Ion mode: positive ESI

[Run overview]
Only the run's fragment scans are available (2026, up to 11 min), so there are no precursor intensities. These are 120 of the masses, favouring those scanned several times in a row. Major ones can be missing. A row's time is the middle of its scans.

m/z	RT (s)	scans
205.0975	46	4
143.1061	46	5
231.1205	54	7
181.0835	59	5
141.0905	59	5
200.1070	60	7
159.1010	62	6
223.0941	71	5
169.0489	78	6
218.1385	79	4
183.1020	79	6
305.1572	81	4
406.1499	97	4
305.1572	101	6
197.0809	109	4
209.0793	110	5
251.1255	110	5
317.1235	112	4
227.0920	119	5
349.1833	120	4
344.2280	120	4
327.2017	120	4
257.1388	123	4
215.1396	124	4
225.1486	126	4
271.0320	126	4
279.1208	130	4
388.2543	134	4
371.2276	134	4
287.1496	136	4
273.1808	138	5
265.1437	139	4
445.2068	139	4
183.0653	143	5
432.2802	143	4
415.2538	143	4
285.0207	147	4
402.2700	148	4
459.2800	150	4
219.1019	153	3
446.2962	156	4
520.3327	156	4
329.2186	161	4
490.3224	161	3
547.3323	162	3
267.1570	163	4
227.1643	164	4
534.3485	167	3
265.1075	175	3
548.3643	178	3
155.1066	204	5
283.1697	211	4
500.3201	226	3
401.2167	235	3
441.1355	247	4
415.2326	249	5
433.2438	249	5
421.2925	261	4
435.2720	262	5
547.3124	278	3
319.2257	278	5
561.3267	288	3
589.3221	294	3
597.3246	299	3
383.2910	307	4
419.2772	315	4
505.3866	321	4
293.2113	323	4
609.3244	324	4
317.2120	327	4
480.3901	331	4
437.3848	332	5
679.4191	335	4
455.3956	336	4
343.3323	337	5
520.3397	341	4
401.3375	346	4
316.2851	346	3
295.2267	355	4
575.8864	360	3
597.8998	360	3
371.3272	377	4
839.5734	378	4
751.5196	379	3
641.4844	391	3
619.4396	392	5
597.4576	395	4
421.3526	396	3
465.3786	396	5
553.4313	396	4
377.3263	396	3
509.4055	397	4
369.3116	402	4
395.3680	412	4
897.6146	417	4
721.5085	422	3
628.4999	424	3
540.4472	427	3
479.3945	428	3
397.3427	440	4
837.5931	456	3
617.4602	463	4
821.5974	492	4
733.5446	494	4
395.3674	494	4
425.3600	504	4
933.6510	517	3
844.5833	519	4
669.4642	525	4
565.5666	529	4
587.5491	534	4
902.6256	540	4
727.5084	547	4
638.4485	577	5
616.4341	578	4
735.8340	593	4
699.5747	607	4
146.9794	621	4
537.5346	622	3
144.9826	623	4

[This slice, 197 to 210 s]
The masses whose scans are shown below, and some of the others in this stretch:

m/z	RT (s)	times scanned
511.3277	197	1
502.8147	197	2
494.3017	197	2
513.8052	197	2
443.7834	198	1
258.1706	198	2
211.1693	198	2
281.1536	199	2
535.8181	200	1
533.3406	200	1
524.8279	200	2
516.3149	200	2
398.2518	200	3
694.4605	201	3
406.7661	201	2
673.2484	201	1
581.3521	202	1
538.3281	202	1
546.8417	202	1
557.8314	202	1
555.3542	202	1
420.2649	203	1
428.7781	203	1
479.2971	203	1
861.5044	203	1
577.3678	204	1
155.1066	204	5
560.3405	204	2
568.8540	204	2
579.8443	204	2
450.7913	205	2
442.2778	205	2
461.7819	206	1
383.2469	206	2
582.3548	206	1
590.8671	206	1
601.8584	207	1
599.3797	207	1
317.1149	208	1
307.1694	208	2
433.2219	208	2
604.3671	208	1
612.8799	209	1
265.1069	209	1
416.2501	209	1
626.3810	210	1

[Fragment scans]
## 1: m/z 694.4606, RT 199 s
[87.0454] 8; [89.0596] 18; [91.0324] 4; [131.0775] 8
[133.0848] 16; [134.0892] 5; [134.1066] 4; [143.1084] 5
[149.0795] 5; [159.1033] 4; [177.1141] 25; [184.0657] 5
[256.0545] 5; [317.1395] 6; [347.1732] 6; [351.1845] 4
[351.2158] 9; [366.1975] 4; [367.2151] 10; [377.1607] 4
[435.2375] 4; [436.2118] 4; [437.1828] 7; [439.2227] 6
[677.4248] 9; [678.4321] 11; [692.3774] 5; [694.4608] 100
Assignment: Fragments with one fitting formula: 89.0596 C4H9O2+. Possible markers: 89.0596 (polyethylene glycol unit).

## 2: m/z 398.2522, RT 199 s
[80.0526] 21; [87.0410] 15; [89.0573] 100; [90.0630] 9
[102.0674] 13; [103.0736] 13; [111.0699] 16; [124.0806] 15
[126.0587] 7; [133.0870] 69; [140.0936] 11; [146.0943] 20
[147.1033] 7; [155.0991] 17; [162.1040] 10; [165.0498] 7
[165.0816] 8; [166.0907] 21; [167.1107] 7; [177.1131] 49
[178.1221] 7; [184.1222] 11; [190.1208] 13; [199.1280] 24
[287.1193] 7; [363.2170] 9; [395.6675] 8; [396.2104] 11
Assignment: Tentative composition C21H36NO6+. This scan alone may not settle the call. Some main peaks are unassigned, so the spectrum may be mixed.

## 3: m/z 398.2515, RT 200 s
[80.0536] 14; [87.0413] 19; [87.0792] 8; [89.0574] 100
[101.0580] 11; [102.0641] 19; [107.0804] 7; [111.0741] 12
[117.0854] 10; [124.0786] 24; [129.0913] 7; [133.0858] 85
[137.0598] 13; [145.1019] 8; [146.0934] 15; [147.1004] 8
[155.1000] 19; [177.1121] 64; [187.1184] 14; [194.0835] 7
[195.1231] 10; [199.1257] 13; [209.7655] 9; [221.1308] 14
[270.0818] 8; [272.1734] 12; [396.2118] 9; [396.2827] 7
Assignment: Fragments with one fitting formula: 137.0598 C8H9O2+, 133.0858 C6H13O3+, 129.0913 C7H13O2+. Possible markers: 133.0858 (polyethylene glycol unit).

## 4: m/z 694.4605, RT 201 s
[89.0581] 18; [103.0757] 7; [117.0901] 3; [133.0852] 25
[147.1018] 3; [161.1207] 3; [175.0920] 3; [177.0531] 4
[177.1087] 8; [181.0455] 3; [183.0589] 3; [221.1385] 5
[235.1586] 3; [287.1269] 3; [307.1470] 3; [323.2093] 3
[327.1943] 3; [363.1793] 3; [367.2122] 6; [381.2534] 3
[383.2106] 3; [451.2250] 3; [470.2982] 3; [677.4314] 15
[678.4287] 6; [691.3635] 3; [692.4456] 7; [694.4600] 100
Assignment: Precursor loses NH3 to 677.4314. Fragments with one fitting formula: 147.1018 C7H15O3+, 103.0757 C5H11O2+.

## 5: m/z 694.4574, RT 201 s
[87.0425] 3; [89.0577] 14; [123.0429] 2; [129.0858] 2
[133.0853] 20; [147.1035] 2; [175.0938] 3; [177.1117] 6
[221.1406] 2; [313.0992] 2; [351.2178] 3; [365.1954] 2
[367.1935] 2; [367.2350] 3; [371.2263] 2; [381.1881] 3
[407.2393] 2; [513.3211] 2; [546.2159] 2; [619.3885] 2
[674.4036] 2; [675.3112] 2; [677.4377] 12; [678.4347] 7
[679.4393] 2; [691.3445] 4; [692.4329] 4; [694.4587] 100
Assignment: Tentative composition C31H68NO15+.

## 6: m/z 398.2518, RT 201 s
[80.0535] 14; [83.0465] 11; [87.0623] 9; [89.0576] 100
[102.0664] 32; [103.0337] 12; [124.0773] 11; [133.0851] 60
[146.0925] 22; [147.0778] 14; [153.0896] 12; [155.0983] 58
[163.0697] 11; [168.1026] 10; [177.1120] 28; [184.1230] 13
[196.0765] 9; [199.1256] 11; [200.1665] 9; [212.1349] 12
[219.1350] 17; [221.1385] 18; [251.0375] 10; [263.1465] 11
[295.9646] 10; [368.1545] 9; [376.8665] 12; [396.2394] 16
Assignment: Tentative composition C21H36NO6+. This scan alone may not settle the call. Some main peaks are unassigned, so the spectrum may be mixed.

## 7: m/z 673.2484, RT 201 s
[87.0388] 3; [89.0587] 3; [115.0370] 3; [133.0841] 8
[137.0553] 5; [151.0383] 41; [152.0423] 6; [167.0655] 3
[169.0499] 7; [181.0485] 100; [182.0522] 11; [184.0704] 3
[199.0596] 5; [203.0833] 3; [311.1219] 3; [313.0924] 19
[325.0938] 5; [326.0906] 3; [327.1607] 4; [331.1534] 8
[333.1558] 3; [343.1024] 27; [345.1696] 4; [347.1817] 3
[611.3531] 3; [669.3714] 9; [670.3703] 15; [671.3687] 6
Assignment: C34H41O14+; most likely C34H40O14 as [M+H]+. No structure assigned. Confidence 0.89.
Peak assignments:
  m/z 151.0383 C8H7O3+
  m/z 169.0499 C8H9O4+
  m/z 181.0485 C9H9O4+
  m/z 199.0596 C9H11O5+
  m/z 313.0924 C14H17O8+
  m/z 331.1534 C19H23O5+
  m/z 343.1024 C15H19O9+

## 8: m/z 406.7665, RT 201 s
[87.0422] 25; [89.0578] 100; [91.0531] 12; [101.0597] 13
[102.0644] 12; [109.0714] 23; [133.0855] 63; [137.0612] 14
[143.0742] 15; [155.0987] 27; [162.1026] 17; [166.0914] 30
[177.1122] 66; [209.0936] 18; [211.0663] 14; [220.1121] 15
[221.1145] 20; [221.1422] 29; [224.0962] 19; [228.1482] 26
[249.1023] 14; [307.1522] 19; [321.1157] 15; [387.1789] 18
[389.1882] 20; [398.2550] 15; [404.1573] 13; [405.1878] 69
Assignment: Fragments with one fitting formula: 162.1026 C9H12N3+, 133.0855 C6H13O3+, 101.0597 C5H9O2+. Possible markers: 133.0855 (polyethylene glycol unit).

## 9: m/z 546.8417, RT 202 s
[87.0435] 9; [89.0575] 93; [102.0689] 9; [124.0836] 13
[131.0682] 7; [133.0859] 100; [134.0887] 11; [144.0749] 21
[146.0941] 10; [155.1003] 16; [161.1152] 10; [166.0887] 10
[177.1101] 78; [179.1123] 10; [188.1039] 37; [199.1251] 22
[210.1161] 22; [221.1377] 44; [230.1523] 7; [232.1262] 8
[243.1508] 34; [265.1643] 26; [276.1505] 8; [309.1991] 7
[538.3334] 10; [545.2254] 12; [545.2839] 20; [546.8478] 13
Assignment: Fragments with one fitting formula: 133.0859 C6H13O3+, 87.0435 C4H7O2+. Possible markers: 133.0859 (polyethylene glycol unit).

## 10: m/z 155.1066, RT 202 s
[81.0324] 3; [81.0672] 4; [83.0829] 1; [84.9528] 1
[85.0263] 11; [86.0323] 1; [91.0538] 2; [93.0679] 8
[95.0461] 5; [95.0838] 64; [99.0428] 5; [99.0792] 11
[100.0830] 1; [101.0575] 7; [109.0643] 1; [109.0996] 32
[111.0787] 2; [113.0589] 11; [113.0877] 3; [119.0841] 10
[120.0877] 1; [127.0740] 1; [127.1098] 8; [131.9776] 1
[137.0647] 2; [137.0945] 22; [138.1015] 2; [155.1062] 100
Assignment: Composition C9H15O2+; not identified further. This scan alone may not settle the call.

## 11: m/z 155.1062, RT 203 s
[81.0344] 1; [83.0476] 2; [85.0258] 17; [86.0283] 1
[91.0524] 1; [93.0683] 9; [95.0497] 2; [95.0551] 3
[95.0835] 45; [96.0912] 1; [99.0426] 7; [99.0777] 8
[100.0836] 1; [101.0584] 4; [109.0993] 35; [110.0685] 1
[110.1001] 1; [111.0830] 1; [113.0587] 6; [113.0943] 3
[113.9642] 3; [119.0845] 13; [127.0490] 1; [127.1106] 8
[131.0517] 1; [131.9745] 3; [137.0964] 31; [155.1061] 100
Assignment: Tentative composition C9H15O2+. This scan alone may not settle the call.

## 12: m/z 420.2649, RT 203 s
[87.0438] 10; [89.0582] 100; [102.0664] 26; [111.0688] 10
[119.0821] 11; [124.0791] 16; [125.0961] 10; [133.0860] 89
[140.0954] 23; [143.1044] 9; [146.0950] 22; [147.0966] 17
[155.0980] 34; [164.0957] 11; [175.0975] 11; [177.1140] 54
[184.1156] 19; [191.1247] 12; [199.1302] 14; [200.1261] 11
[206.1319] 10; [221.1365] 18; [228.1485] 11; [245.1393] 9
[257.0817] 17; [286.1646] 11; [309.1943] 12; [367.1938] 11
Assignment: Fragments with one fitting formula: 133.0860 C6H13O3+, 125.0961 C8H13O+, 102.0664 C3H8N3O+, 87.0438 C4H7O2+. Possible markers: 133.0860 (polyethylene glycol unit).

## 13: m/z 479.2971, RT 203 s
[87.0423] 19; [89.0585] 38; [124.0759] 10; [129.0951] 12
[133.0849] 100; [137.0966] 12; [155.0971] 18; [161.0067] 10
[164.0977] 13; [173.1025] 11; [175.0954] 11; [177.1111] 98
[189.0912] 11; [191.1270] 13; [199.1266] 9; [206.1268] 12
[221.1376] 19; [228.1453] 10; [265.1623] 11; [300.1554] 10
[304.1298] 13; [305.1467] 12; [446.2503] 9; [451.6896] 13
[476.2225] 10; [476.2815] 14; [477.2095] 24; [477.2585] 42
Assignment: Fragments with one fitting formula: 173.1025 C6H13N4O2+, 124.0759 C7H10NO+.

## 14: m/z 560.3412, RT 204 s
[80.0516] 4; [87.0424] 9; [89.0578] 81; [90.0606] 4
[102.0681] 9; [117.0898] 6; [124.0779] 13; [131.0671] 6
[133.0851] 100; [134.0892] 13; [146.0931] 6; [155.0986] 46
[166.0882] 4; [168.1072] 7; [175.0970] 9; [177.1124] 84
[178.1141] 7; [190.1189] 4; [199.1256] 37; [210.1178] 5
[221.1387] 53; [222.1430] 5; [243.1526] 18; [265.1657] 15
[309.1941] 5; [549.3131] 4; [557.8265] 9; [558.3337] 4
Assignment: Tentative composition C28H50NO10+. This scan alone may not settle the call. Confidence 0.83.
Peak assignments:
  m/z 133.0851 C6H13O3+
  m/z 175.0970 C8H15O4+
  m/z 221.1387 C10H21O5+

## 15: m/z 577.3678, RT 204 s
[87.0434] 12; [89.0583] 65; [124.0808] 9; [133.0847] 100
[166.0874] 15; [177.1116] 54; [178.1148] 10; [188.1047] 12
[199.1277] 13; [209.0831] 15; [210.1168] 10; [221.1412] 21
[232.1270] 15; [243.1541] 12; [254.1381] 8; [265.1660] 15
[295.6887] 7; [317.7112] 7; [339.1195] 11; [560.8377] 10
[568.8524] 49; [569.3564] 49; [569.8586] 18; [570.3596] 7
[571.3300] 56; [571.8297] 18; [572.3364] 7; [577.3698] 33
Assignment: Fragments with one fitting formula: 87.0434 C4H7O2+.

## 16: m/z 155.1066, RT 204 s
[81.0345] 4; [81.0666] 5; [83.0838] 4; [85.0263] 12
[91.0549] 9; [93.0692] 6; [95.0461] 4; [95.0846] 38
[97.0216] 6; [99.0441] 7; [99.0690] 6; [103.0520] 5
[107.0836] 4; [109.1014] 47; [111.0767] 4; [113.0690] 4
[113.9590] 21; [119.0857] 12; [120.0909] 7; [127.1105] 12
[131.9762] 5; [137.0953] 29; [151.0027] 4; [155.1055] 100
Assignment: C9H15O2+; most likely C9H14O2 as [M+H]+. No structure assigned. This scan alone may not settle the call. Confidence 0.86.
Candidates for C9H14O2 [M+H]+, with the chance of each:
  5-pent-1-enyloxolan-2-one, CCCC=CC1CCC(=O)O1: 0.13
  5-(3-methylbut-1-enyl)oxolan-2-one, CC(C)C=CC1CCC(=O)O1: 0.04
  none of these: 0.83
Peak assignments:
  m/z 91.0549 C7H7+
  m/z 93.0692 C7H9+
  m/z 95.0846 C7H11+
  m/z 99.0441 C5H7O2+
  m/z 109.1014 C8H13+
  m/z 119.0857 C9H11+
  m/z 137.0953 C9H13O+
  m/z 155.1055 C9H15O2+ precursor

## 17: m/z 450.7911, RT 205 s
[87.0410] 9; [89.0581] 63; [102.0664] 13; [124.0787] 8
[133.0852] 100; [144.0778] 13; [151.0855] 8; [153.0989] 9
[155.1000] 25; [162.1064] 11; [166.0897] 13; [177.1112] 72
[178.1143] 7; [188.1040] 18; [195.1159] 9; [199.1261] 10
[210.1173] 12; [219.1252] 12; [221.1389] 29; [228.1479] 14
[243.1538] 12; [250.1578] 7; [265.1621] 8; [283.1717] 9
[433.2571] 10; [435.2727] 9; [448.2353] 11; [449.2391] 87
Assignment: Fragments with one fitting formula: 102.0664 C3H8N3O+.

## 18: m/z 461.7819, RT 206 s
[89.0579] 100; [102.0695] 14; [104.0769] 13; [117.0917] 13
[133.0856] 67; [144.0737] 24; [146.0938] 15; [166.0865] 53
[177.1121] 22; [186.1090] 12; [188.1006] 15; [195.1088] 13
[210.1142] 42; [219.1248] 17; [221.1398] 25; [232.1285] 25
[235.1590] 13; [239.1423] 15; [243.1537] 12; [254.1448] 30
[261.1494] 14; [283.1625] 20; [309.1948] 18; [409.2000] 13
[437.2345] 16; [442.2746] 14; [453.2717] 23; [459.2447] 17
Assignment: Fragments with one fitting formula: 166.0865 C9H12NO2+, 133.0856 C6H13O3+. Possible markers: 133.0856 (polyethylene glycol unit).

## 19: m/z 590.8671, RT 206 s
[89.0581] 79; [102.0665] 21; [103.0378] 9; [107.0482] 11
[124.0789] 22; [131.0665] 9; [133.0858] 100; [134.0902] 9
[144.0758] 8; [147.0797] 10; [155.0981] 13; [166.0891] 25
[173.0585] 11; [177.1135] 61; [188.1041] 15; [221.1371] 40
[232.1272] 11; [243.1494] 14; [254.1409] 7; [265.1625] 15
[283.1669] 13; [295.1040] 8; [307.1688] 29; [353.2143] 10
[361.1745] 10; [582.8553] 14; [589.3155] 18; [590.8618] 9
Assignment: Fragments with one fitting formula: 133.0858 C6H13O3+, 102.0665 C3H8N3O+. Possible markers: 133.0858 (polyethylene glycol unit).

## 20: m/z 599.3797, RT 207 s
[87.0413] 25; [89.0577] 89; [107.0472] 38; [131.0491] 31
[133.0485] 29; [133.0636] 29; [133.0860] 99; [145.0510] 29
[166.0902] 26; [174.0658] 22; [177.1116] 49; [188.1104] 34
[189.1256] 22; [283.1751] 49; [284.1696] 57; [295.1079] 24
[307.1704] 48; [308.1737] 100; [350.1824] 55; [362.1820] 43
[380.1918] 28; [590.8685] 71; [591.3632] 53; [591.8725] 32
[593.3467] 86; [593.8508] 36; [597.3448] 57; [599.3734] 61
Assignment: Fragments with one fitting formula: 145.0510 C7H5N4+, 133.0860 C6H13O3+. Possible markers: 133.0860 (polyethylene glycol unit).

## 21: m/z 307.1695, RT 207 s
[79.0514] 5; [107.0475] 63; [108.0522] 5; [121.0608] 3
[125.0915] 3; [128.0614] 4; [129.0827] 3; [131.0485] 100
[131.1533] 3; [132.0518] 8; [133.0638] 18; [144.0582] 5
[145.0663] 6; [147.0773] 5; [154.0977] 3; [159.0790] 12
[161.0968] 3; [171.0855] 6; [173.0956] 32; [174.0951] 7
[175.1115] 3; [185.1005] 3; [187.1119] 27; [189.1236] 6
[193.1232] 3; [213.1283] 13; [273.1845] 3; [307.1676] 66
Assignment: Composition C21H23O2+; not identified further. Possibly formed in the source. Confidence 0.93.
Peak assignments:
  m/z 131.0485 C9H7O+
  m/z 133.0638 C9H9O+
  m/z 173.0956 C12H13O+
  m/z 187.1119 C13H15O+
  m/z 307.1676 C21H23O2+ precursor

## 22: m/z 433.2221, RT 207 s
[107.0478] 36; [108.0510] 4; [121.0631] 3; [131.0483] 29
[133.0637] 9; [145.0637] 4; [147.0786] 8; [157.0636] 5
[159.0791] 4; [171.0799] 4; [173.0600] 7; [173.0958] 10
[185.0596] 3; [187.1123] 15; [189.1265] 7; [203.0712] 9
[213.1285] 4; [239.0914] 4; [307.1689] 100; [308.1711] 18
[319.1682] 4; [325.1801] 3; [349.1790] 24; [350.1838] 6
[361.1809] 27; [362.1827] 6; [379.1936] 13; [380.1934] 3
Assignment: C24H33O7+; most likely C24H32O7 as [M+H]+. No structure assigned. Confidence 0.99.
Peak assignments:
  m/z 131.0483 C9H7O+
  m/z 133.0637 C9H9O+
  m/z 157.0636 C11H9O+
  m/z 171.0799 C12H11O+
  m/z 173.0600 C11H9O2+
  m/z 173.0958 C12H13O+
  m/z 187.1123 C13H15O+
  m/z 189.1265 C13H17O+
  m/z 239.0914 C12H15O5+
  m/z 307.1689 C21H23O2+
  m/z 349.1790 C23H25O3+

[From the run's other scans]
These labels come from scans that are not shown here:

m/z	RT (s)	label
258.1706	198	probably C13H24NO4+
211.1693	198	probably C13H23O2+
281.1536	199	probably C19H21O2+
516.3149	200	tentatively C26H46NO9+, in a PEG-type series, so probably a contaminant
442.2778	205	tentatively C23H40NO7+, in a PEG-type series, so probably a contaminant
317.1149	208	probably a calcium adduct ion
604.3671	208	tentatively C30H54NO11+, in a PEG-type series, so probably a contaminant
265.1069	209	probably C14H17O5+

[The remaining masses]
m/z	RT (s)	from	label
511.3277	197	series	probably an ethoxylated polymer, one of a series with steps of C2H4O
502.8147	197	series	probably an ethoxylated polymer, one of a series with steps of C2H4O
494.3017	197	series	probably an ethoxylated polymer, one of a series with steps of C2H4O
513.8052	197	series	probably an ethoxylated polymer, one of a series with steps of C2H4O
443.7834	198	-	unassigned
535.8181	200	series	probably an ethoxylated polymer, one of a series with steps of C2H4O
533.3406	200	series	probably an ethoxylated polymer, one of a series with steps of C2H4O
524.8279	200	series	probably an ethoxylated polymer, one of a series with steps of C2H4O
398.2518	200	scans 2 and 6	tentatively C21H36NO6+ (the spectrum may be mixed), in a PEG-type series, so probably a contaminant
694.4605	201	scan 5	tentatively C31H68NO15+
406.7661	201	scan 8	unassigned
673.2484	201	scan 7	probably C34H40O14 [M+H]+
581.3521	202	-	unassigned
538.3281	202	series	probably an ethoxylated polymer, one of a series with steps of C2H4O
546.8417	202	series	probably an ethoxylated polymer, one of a series with steps of C2H4O
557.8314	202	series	probably an ethoxylated polymer, one of a series with steps of C2H4O
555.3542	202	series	probably an ethoxylated polymer, one of a series with steps of C2H4O
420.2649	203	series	probably an ethoxylated polymer, one of a series with steps of C2H4O
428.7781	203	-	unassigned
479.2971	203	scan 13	unassigned
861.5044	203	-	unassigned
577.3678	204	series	probably an ethoxylated polymer, one of a series with steps of C2H4O
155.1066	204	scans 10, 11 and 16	probably C9H14O2 [M+H]+
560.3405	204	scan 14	tentatively C28H50NO10+, in a PEG-type series, so probably a contaminant
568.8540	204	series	probably an ethoxylated polymer, one of a series with steps of C2H4O
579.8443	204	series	probably an ethoxylated polymer, one of a series with steps of C2H4O
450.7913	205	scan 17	unassigned
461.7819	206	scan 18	unassigned
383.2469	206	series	probably an ethoxylated polymer, one of a series with steps of C2H4O
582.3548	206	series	probably an ethoxylated polymer, one of a series with steps of C2H4O
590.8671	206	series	probably an ethoxylated polymer, one of a series with steps of C2H4O
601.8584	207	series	probably an ethoxylated polymer, one of a series with steps of C2H4O
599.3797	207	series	probably an ethoxylated polymer, one of a series with steps of C2H4O
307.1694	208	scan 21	probably C21H23O2+
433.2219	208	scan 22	probably C24H32O7 [M+H]+
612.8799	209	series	probably an ethoxylated polymer, one of a series with steps of C2H4O
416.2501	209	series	probably an ethoxylated polymer, one of a series with steps of C2H4O
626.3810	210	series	probably an ethoxylated polymer, one of a series with steps of C2H4O